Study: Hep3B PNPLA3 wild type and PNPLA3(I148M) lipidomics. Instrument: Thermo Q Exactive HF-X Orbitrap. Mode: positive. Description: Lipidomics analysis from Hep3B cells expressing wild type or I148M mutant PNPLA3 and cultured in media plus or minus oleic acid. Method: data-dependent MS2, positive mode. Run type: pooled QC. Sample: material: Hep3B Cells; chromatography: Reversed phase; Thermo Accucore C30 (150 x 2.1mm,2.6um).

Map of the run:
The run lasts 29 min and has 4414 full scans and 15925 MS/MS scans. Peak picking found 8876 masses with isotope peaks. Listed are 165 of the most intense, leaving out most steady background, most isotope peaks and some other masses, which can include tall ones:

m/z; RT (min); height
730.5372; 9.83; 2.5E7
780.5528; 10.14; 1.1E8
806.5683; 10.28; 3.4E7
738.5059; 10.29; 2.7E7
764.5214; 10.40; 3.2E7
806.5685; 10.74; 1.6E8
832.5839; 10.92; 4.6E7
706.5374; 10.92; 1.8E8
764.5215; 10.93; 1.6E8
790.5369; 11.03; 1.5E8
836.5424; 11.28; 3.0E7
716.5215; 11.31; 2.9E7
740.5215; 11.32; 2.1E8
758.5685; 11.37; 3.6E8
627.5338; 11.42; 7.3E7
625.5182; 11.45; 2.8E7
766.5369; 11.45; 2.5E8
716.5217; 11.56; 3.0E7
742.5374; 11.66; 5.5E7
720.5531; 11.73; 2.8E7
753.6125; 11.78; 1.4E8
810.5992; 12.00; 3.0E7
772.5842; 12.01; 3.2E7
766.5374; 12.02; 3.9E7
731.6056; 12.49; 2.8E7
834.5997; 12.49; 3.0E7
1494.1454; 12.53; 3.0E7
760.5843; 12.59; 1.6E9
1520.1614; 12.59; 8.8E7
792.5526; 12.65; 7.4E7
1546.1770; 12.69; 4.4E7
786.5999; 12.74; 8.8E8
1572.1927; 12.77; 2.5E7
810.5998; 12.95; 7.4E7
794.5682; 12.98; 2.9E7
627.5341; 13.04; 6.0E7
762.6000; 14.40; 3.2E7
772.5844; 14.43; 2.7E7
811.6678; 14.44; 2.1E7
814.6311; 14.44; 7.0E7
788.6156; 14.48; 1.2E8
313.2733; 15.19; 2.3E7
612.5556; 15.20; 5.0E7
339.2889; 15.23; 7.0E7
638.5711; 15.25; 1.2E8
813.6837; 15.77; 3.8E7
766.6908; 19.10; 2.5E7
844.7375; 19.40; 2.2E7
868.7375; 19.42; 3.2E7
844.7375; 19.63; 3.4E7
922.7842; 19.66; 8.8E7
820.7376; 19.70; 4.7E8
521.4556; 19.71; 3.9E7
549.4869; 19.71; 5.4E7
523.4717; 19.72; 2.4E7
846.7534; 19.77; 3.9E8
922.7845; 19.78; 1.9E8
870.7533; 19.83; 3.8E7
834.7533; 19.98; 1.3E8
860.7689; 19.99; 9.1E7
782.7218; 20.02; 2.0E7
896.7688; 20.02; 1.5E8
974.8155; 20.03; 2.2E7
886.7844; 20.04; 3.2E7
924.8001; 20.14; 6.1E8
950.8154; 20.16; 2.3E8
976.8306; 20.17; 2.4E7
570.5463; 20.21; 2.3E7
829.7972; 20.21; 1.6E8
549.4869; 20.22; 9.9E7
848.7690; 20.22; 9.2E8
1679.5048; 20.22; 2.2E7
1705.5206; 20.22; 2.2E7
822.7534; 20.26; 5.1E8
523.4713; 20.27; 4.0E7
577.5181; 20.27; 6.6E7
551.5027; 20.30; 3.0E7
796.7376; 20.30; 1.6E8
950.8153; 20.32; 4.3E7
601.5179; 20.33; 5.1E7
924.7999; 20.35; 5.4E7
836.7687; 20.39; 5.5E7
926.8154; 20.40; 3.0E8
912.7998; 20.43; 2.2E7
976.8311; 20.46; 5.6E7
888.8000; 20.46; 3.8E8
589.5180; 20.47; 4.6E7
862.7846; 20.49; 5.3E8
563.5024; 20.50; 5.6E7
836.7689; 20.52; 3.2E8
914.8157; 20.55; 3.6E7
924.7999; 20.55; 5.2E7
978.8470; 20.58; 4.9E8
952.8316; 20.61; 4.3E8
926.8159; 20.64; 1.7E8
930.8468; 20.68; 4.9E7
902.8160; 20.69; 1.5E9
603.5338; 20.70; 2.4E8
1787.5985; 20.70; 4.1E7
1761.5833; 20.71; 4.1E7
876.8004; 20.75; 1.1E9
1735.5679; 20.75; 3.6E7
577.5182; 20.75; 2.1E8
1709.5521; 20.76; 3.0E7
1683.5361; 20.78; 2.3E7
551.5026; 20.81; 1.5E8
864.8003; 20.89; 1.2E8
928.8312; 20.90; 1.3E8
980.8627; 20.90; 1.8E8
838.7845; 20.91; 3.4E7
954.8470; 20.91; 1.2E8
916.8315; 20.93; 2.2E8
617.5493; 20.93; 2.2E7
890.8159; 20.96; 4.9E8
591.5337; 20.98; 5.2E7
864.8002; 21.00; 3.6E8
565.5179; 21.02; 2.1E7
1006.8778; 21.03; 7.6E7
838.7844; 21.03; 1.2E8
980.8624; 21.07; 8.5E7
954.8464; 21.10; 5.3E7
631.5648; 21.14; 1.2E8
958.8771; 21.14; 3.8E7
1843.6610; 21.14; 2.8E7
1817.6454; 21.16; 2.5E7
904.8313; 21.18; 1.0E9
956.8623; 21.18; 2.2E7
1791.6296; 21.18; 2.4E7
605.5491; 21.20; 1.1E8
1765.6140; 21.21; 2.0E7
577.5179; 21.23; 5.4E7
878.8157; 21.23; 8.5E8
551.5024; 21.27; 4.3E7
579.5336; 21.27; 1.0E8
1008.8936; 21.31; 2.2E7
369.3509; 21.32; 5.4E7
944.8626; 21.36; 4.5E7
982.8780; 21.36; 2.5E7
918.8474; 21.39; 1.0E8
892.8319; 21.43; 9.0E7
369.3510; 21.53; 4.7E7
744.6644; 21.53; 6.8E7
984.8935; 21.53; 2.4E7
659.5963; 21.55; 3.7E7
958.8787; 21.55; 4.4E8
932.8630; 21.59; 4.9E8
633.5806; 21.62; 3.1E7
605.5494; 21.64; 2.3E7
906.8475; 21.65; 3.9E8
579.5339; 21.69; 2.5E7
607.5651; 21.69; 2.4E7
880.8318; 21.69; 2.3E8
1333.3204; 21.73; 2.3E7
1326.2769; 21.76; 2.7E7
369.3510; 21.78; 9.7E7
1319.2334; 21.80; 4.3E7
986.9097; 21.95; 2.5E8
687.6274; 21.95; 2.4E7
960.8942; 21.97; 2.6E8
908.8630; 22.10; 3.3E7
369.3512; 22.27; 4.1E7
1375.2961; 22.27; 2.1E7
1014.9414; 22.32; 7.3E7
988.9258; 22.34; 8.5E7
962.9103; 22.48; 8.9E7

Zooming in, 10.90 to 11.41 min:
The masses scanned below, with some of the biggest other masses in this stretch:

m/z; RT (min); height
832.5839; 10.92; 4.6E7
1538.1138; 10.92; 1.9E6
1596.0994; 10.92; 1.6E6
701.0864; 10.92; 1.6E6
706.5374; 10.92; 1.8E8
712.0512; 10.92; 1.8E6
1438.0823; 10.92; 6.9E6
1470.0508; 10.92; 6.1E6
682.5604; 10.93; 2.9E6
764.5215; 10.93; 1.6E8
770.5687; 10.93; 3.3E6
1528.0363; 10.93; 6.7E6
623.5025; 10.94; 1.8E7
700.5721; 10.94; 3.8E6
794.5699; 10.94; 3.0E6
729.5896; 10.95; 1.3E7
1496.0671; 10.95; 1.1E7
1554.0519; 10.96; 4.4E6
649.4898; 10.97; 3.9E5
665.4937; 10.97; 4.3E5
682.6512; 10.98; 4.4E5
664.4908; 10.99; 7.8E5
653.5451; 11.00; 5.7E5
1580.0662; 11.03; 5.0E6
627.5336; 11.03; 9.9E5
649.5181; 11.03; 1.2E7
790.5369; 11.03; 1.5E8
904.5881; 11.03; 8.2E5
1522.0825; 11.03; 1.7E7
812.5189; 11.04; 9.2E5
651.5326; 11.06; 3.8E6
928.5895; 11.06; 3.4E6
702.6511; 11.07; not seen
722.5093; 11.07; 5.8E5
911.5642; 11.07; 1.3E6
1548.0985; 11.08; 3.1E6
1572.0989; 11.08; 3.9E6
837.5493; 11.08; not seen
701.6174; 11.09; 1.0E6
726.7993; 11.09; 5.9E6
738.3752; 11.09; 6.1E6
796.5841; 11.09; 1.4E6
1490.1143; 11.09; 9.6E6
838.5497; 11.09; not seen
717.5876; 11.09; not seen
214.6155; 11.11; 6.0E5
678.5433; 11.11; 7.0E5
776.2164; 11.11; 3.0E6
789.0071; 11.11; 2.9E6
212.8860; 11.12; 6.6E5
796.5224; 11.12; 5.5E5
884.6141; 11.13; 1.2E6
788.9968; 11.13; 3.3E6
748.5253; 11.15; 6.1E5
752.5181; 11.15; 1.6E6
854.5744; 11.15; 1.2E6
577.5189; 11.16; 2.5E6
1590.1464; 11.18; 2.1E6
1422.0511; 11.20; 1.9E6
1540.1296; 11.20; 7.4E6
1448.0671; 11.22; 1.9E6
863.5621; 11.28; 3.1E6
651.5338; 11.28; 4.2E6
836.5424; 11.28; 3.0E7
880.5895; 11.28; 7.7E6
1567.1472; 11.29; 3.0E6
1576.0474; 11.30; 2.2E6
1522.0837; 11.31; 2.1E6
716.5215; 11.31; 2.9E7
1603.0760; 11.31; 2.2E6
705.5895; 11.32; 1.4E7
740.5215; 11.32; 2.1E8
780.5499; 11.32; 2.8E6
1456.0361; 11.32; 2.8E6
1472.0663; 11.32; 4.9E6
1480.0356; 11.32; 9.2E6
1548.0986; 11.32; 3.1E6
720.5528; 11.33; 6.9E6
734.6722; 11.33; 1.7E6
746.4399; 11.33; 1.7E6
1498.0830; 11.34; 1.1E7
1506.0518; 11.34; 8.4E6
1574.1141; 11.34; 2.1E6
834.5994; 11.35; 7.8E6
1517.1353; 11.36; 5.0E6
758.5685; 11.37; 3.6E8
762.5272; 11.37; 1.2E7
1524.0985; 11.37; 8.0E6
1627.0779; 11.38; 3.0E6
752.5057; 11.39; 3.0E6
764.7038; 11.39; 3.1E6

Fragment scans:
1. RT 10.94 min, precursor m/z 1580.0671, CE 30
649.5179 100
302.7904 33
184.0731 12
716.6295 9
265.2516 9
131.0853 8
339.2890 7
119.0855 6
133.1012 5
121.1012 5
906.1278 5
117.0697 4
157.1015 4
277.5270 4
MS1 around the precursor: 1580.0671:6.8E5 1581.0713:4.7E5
Ion formula C90H153N2O16P2+; adduct and structure open. This ion alone may not settle the call. Some main peaks are unassigned, so the spectrum may be mixed.

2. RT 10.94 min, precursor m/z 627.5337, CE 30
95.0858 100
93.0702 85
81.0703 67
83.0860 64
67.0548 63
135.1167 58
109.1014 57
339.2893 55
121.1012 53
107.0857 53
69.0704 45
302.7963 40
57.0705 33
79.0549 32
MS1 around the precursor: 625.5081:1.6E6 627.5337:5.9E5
Ion formula probably C41H71O4+.
Peak assignments:
m/z 339.2893 C21H39O3+
m/z 135.1167 C10H15+
m/z 121.1012 C9H13+
m/z 109.1014 C8H13+
m/z 107.0857 C8H11+
m/z 95.0858 C7H11+
m/z 93.0702 C7H9+
m/z 83.0860 C6H11+
m/z 81.0703 C6H9+
m/z 79.0549 C6H7+
m/z 69.0704 C5H9+
m/z 67.0548 C5H7+
m/z 57.0705 C4H9+

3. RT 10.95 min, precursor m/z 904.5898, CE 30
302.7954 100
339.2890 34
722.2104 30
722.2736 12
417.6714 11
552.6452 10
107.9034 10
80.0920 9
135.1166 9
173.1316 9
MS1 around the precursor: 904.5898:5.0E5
Ion formula probably C47H87NO13P+. Some main peaks are unassigned, so the spectrum may be mixed.

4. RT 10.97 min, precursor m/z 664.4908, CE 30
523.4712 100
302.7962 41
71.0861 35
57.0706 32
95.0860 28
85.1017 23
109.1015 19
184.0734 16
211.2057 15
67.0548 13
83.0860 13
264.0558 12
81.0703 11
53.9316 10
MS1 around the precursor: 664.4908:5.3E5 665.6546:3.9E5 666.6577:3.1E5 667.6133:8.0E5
Ion formula C35H71NO8P+; adduct and structure open. Confidence 1.00. Class: Glycerophospholipids.
Peak assignments:
m/z 211.2057 C14H27O+
m/z 184.0734 C5H15NO4P+
m/z 109.1015 C8H13+
m/z 95.0860 C7H11+
m/z 85.1017 C6H13+
m/z 83.0860 C6H11+
m/z 81.0703 C6H9+
m/z 71.0861 C5H11+
m/z 67.0548 C5H7+
m/z 57.0706 C4H9+

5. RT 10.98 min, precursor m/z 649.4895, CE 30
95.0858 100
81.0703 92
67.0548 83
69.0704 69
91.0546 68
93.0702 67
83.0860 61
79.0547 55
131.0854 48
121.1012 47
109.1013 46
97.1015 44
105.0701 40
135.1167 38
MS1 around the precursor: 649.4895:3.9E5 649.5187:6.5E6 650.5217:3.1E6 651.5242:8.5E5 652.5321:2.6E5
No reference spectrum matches. Candidate ion formulas, none certain: C35H69O10+, score 0.21. The spectrum may be mixed.

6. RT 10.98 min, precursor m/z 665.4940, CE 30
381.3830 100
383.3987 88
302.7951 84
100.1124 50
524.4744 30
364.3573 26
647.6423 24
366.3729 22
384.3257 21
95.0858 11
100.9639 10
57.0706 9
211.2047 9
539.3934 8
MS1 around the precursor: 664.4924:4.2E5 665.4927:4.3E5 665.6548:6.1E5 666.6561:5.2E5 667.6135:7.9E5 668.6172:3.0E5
Ion formula C35H71NO8P+; adduct and structure open. What was isolated is the M+1 isotope of that ion. The spectrum may be mixed.

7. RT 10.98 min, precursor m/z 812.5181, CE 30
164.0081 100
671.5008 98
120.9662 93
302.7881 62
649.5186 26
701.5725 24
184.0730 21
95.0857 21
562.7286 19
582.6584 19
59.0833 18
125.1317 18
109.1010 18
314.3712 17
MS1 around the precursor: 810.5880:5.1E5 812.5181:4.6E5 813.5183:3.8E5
Ion formula C45H76NNaO8P+; adduct and structure open. This ion alone may not settle the call.

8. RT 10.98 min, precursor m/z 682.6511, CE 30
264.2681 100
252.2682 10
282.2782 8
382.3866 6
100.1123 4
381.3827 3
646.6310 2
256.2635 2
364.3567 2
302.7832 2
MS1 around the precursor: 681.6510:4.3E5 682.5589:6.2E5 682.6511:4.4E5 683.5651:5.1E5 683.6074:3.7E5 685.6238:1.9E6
Ion formula probably C42H85N2O4+. What was isolated is the M+1 isotope of that ion. The spectrum may be mixed.

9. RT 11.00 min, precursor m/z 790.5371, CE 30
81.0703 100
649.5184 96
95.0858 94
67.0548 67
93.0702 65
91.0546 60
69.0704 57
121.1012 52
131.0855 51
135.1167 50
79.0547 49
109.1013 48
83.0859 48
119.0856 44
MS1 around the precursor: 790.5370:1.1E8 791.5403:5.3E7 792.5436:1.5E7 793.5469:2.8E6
Lipid: PE 40:7 (C45H76NO8P, [M+H]+).
Peak assignments:
m/z 135.1167 C10H15+
m/z 131.0855 C10H11+
m/z 121.1012 C9H13+
m/z 119.0856 C9H11+
m/z 109.1013 C8H13+
m/z 95.0858 C7H11+
m/z 93.0702 C7H9+
m/z 91.0546 C7H7+
m/z 83.0859 C6H11+
m/z 81.0703 C6H9+
m/z 79.0547 C6H7+
m/z 69.0704 C5H9+
m/z 67.0548 C5H7+

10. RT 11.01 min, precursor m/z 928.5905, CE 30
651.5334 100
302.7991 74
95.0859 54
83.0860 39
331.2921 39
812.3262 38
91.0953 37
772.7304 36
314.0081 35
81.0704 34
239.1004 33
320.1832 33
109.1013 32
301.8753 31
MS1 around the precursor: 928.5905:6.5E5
Precursor ion composition C49H87NO13P+; no structure assigned.
Peak assignments:
m/z 651.5334 C36H76O7P+
m/z 109.1013 C8H13+
m/z 95.0859 C7H11+
m/z 83.0860 C6H11+
m/z 81.0704 C6H9+

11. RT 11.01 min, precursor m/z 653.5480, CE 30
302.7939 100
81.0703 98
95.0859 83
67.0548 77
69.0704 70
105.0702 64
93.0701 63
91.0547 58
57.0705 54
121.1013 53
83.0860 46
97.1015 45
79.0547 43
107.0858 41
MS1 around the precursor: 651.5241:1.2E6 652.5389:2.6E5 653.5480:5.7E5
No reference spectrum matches. No formula scored well.

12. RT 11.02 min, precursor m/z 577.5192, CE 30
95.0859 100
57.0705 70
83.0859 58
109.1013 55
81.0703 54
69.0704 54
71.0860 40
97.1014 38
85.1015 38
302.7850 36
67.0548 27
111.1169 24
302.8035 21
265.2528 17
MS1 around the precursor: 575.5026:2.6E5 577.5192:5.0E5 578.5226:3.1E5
Ion formula C37H69O4+; adduct and structure open. Confidence 1.00. Class: Glycerolipids.
Peak assignments:
m/z 265.2528 C18H33O+
m/z 111.1169 C8H15+
m/z 109.1013 C8H13+
m/z 97.1014 C7H13+
m/z 95.0859 C7H11+
m/z 85.1015 C6H13+
m/z 83.0859 C6H11+
m/z 81.0703 C6H9+
m/z 71.0860 C5H11+
m/z 69.0704 C5H9+
m/z 67.0548 C5H7+
m/z 57.0705 C4H9+

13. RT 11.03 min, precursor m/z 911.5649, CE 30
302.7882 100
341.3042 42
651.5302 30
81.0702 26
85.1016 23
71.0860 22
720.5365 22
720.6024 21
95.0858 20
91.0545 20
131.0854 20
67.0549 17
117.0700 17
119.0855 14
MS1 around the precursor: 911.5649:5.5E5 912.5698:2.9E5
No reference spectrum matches. No formula scored well.

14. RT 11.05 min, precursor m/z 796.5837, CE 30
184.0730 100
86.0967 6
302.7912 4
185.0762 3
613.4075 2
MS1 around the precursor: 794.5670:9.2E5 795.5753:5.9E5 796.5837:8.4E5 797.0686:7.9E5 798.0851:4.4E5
Ion formula C45H83NO8P+; adduct and structure open. Confidence 1.00. Class: Glycerophospholipids.
Peak assignments:
m/z 184.0730 C5H15NO4P+
m/z 86.0967 C5H12N+

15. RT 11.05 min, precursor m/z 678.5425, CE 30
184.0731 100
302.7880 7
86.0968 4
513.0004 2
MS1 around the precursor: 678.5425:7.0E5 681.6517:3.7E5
Level 3: PC O-29:0 | C37H76NO7P | [M+H]+.
Peak assignments:
m/z 184.0731 C5H15NO4P+
m/z 86.0968 C5H12N+

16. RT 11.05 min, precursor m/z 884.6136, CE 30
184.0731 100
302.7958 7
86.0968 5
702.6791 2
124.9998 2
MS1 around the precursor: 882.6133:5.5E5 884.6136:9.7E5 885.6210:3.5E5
Lipid: PC 44:9 (C52H86NO8P, [M+H]+).
Peak assignments:
m/z 184.0731 C5H15NO4P+
m/z 86.0968 C5H12N+

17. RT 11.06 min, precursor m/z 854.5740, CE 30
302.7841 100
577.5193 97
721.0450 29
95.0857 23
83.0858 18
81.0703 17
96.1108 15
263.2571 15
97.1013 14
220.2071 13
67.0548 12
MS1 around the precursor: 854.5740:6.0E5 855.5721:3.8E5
phosphatidylinositol; PI 34:1; C43H81O13P; [M+NH4]+. Only the total of carbons and double bonds is known.
Peak assignments:
m/z 577.5193 C37H69O4+
m/z 220.2071 C15H26N+
m/z 97.1013 C7H13+
m/z 95.0857 C7H11+
m/z 83.0858 C6H11+
m/z 81.0703 C6H9+
m/z 67.0548 C5H7+

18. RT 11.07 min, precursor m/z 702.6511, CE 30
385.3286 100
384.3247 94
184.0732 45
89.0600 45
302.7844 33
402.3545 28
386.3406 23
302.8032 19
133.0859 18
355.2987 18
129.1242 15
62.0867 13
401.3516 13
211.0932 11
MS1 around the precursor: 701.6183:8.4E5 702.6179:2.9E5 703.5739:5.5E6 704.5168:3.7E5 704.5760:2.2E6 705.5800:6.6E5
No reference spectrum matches. No formula scored well.

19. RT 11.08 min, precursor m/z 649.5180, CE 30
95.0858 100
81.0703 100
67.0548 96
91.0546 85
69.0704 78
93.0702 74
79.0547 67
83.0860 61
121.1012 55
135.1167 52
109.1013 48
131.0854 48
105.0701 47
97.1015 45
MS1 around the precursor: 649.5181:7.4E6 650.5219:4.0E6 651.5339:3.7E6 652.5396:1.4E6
Likely formula C43H70O5 ([M+H-H2O]+, ion C43H69O4+). Confidence 0.88. Class: Glycerolipids.
Peak assignments:
m/z 135.1167 C10H15+
m/z 131.0854 C10H11+
m/z 121.1012 C9H13+
m/z 109.1013 C8H13+
m/z 105.0701 C8H9+
m/z 97.1015 C7H13+
m/z 95.0858 C7H11+
m/z 93.0702 C7H9+
m/z 91.0546 C7H7+
m/z 83.0860 C6H11+
m/z 81.0703 C6H9+
m/z 79.0547 C6H7+
m/z 69.0704 C5H9+
m/z 67.0548 C5H7+

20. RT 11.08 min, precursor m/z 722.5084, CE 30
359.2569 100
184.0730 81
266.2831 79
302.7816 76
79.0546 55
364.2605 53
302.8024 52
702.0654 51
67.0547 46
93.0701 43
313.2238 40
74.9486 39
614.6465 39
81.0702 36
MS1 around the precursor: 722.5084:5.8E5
Level 4: C41H73NO7P+.
Peak assignments:
m/z 184.0730 C5H15NO4P+
m/z 93.0701 C7H9+
m/z 81.0702 C6H9+
m/z 79.0546 C6H7+
m/z 67.0547 C5H7+

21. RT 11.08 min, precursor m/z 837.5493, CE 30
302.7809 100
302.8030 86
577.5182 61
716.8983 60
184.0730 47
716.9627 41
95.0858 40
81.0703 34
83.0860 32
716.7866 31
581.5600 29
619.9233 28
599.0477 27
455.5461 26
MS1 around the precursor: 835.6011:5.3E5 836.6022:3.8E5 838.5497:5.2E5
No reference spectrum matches. No formula scored well.

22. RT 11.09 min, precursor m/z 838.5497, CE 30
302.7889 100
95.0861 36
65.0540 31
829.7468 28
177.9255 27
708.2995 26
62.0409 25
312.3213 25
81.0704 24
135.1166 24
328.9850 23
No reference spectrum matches. No formula scored well.

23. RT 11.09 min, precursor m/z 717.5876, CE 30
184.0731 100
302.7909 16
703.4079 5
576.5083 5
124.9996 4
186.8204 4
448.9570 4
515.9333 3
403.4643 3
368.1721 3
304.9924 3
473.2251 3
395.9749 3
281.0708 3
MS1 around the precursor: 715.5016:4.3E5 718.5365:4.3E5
Lipid: SM 35:1;O2 (C40H81N2O6P, [M+H]+).
Peak assignments:
m/z 184.0731 C5H15NO4P+

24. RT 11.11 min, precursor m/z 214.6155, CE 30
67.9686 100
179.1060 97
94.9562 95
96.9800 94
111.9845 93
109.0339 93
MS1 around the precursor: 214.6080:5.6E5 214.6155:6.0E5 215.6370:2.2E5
Reads as inorganic or metal-containing ion. Confidence 0.65.

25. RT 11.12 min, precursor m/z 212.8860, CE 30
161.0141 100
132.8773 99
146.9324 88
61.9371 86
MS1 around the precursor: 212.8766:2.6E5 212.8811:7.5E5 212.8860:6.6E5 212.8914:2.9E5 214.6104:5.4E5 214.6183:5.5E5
Reads as inorganic or metal-containing ion. Confidence 0.65. The spectrum may be mixed.

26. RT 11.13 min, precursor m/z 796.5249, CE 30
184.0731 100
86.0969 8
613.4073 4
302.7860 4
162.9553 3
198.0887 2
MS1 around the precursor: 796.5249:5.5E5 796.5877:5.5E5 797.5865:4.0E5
Likely the lipid PC 34:2 (C42H80NO8P, [M+K]+). This ion alone may not settle the call. Confidence 0.86. The spectrum may be mixed.
Peak assignments:
m/z 86.0969 C5H12N+

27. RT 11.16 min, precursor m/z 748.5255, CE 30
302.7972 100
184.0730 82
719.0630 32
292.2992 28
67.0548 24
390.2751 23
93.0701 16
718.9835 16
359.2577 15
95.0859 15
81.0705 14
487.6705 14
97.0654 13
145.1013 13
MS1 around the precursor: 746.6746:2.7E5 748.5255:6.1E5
Level 4: C43H75NO7P+.
Peak assignments:
m/z 184.0730 C5H15NO4P+
m/z 145.1013 C11H13+
m/z 97.0654 C6H9O+
m/z 95.0859 C7H11+
m/z 93.0701 C7H9+
m/z 81.0705 C6H9+
m/z 67.0548 C5H7+

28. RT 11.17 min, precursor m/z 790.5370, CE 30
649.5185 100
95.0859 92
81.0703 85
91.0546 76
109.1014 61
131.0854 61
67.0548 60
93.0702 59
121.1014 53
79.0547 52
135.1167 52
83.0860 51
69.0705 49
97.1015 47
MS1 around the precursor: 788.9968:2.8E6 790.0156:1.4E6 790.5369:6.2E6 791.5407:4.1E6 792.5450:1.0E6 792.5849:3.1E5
Ion formula C45H77NO8P+; adduct and structure open. Confidence 1.00. Class: Glycerophospholipids.
Peak assignments:
m/z 135.1167 C10H15+
m/z 131.0854 C10H11+
m/z 121.1014 C9H13+
m/z 109.1014 C8H13+
m/z 97.1015 C7H13+
m/z 95.0859 C7H11+
m/z 93.0702 C7H9+
m/z 91.0546 C7H7+
m/z 83.0860 C6H11+
m/z 81.0703 C6H9+
m/z 79.0547 C6H7+
m/z 69.0705 C5H9+
m/z 67.0548 C5H7+

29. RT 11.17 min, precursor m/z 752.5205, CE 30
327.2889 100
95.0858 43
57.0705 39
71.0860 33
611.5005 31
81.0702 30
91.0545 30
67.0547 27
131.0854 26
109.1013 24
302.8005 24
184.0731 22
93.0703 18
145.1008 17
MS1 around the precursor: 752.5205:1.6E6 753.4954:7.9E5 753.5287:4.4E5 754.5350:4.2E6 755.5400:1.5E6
Ion formula probably C42H75NO8P+. Confidence 0.89.
Peak assignments:
m/z 184.0731 C5H15NO4P+
m/z 145.1008 C11H13+
m/z 131.0854 C10H11+
m/z 109.1013 C8H13+
m/z 95.0858 C7H11+
m/z 93.0703 C7H9+
m/z 91.0545 C7H7+
m/z 81.0702 C6H9+
m/z 71.0860 C5H11+
m/z 67.0547 C5H7+
m/z 57.0705 C4H9+

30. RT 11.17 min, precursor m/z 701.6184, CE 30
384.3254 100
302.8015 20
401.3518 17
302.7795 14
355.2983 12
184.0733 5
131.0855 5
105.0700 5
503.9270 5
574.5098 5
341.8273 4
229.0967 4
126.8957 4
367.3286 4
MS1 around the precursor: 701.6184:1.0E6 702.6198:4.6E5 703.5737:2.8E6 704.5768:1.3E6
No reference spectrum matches. No formula scored well.

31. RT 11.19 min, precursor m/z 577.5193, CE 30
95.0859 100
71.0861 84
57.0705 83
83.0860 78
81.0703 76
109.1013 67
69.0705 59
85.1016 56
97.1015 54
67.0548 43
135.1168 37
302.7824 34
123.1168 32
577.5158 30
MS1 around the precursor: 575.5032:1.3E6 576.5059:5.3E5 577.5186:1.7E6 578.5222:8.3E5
Ion formula C37H69O4+; adduct and structure open. Confidence 1.00. Class: Glycerolipids.
Peak assignments:
m/z 577.5158 C37H69O4+ (precursor)
m/z 135.1168 C10H15+
m/z 123.1168 C9H15+
m/z 109.1013 C8H13+
m/z 97.1015 C7H13+
m/z 95.0859 C7H11+
m/z 85.1016 C6H13+
m/z 83.0860 C6H11+
m/z 81.0703 C6H9+
m/z 71.0861 C5H11+
m/z 69.0705 C5H9+
m/z 67.0548 C5H7+
m/z 57.0705 C4H9+

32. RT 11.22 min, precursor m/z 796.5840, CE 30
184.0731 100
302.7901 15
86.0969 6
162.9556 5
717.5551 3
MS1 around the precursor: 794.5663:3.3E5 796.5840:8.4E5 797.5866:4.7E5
Ion formula probably C45H83NO8P+. Confidence 0.88. Class: Glycerophospholipids.
Peak assignments:
m/z 184.0731 C5H15NO4P+
m/z 86.0969 C5H12N+

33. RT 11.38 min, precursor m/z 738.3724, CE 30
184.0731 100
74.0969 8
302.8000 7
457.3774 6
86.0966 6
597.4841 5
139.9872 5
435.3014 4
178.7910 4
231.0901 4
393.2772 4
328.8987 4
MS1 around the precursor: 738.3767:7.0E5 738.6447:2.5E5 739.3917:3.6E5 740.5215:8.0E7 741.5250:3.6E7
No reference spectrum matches. No formula scored well.

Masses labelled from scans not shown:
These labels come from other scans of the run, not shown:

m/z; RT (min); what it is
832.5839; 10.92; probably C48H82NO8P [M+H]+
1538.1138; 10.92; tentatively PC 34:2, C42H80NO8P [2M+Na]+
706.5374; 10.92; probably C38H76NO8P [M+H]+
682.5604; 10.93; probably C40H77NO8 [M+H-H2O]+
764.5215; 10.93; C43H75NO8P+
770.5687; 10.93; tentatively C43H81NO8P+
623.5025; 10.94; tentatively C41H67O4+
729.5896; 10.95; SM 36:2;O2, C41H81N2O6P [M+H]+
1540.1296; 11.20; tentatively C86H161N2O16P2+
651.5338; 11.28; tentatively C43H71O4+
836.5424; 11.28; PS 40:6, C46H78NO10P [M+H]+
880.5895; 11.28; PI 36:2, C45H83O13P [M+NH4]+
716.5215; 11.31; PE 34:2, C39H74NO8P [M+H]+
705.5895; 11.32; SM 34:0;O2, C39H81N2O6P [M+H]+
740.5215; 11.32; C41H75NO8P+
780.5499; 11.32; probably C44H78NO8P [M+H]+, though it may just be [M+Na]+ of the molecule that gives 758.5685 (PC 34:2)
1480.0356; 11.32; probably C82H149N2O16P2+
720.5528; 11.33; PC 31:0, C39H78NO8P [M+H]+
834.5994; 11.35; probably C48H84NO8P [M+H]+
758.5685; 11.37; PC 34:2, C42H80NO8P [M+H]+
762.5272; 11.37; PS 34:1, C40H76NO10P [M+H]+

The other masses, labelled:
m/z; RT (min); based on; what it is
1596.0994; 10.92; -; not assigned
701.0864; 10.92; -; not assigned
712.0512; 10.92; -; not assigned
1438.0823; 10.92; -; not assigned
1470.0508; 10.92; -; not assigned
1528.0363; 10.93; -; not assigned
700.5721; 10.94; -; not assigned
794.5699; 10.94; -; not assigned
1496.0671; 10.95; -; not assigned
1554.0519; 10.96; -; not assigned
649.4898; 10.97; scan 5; not assigned
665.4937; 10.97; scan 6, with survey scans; probably an isotope peak of 664.4908
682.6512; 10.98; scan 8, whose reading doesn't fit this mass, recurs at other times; not assigned (perhaps background, or a peak's tail)
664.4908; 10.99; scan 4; C35H71NO8P+
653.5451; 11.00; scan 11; not assigned
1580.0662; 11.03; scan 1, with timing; probably [2M+H]+ of the molecule that gives 790.5369 (PE 40:7)
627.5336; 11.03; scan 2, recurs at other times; tentatively C41H71O4+ (perhaps background, or a peak's tail)
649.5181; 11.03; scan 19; probably C43H70O5 [M+H-H2O]+
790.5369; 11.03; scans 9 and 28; PE 40:7, C45H76NO8P [M+H]+
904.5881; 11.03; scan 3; tentatively C47H87NO13P+ (the spectrum may be mixed)
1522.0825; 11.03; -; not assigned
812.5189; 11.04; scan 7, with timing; probably [M+Na]+ of the molecule that gives 790.5369 (PE 40:7)
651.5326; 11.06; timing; probably an in-source fragment of the molecule that gives 928.5895 (C49H87NO13P+)
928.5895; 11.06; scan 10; C49H87NO13P+
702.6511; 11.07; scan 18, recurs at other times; not assigned (perhaps background, or a peak's tail)
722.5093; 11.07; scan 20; C41H73NO7P+
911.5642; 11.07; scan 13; not assigned
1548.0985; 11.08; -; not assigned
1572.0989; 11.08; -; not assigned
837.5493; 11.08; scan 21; not assigned
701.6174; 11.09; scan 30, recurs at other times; not assigned (perhaps background, or a peak's tail)
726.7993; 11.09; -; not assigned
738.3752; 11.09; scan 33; not assigned
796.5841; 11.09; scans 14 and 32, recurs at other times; C45H83NO8P+ (perhaps background, or a peak's tail)
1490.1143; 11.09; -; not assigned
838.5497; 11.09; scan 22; not assigned
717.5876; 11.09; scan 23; SM 35:1;O2, C40H81N2O6P [M+H]+ (not in the survey scan, so doubtful)
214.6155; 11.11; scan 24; probably an inorganic or metal-containing ion
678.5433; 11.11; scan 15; PC O-29:0, C37H76NO7P [M+H]+
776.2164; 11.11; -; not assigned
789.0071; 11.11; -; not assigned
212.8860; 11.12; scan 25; probably an inorganic or metal-containing ion
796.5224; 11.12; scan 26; likely PC 34:2, C42H80NO8P [M+K]+ (the spectrum may be mixed)
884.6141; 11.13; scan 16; PC 44:9, C52H86NO8P [M+H]+
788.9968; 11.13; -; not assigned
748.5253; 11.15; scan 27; C43H75NO7P+
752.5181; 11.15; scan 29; tentatively C42H75NO8P+
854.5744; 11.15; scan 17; PI 34:1, C43H81O13P [M+NH4]+
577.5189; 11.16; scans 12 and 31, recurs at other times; C37H69O4+ (perhaps background, or a peak's tail)
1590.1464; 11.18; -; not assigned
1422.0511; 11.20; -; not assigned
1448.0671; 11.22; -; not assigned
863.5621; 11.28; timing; probably [M+H]+ of the molecule that gives 880.5895 (PI 36:2)
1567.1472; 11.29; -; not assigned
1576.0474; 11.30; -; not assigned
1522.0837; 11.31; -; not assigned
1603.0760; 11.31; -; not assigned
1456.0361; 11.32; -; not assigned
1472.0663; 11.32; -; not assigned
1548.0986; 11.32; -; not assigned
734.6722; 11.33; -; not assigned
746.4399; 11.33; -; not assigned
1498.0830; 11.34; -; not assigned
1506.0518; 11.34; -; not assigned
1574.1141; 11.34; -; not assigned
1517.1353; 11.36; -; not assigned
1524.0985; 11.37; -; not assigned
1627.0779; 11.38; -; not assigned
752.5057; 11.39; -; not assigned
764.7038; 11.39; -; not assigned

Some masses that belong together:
- At 11.03 min, 3 masses probably come from one molecule, PE 40:7 (C45H76NO8P): 790.5369 [M+H]+, 812.5189 [M+Na]+ and 1580.0662 [2M+H]+.
- At 11.28 min, 2 masses probably come from one molecule, PI 36:2 (C45H83O13P): 880.5895 [M+NH4]+ and 863.5621 [M+H]+.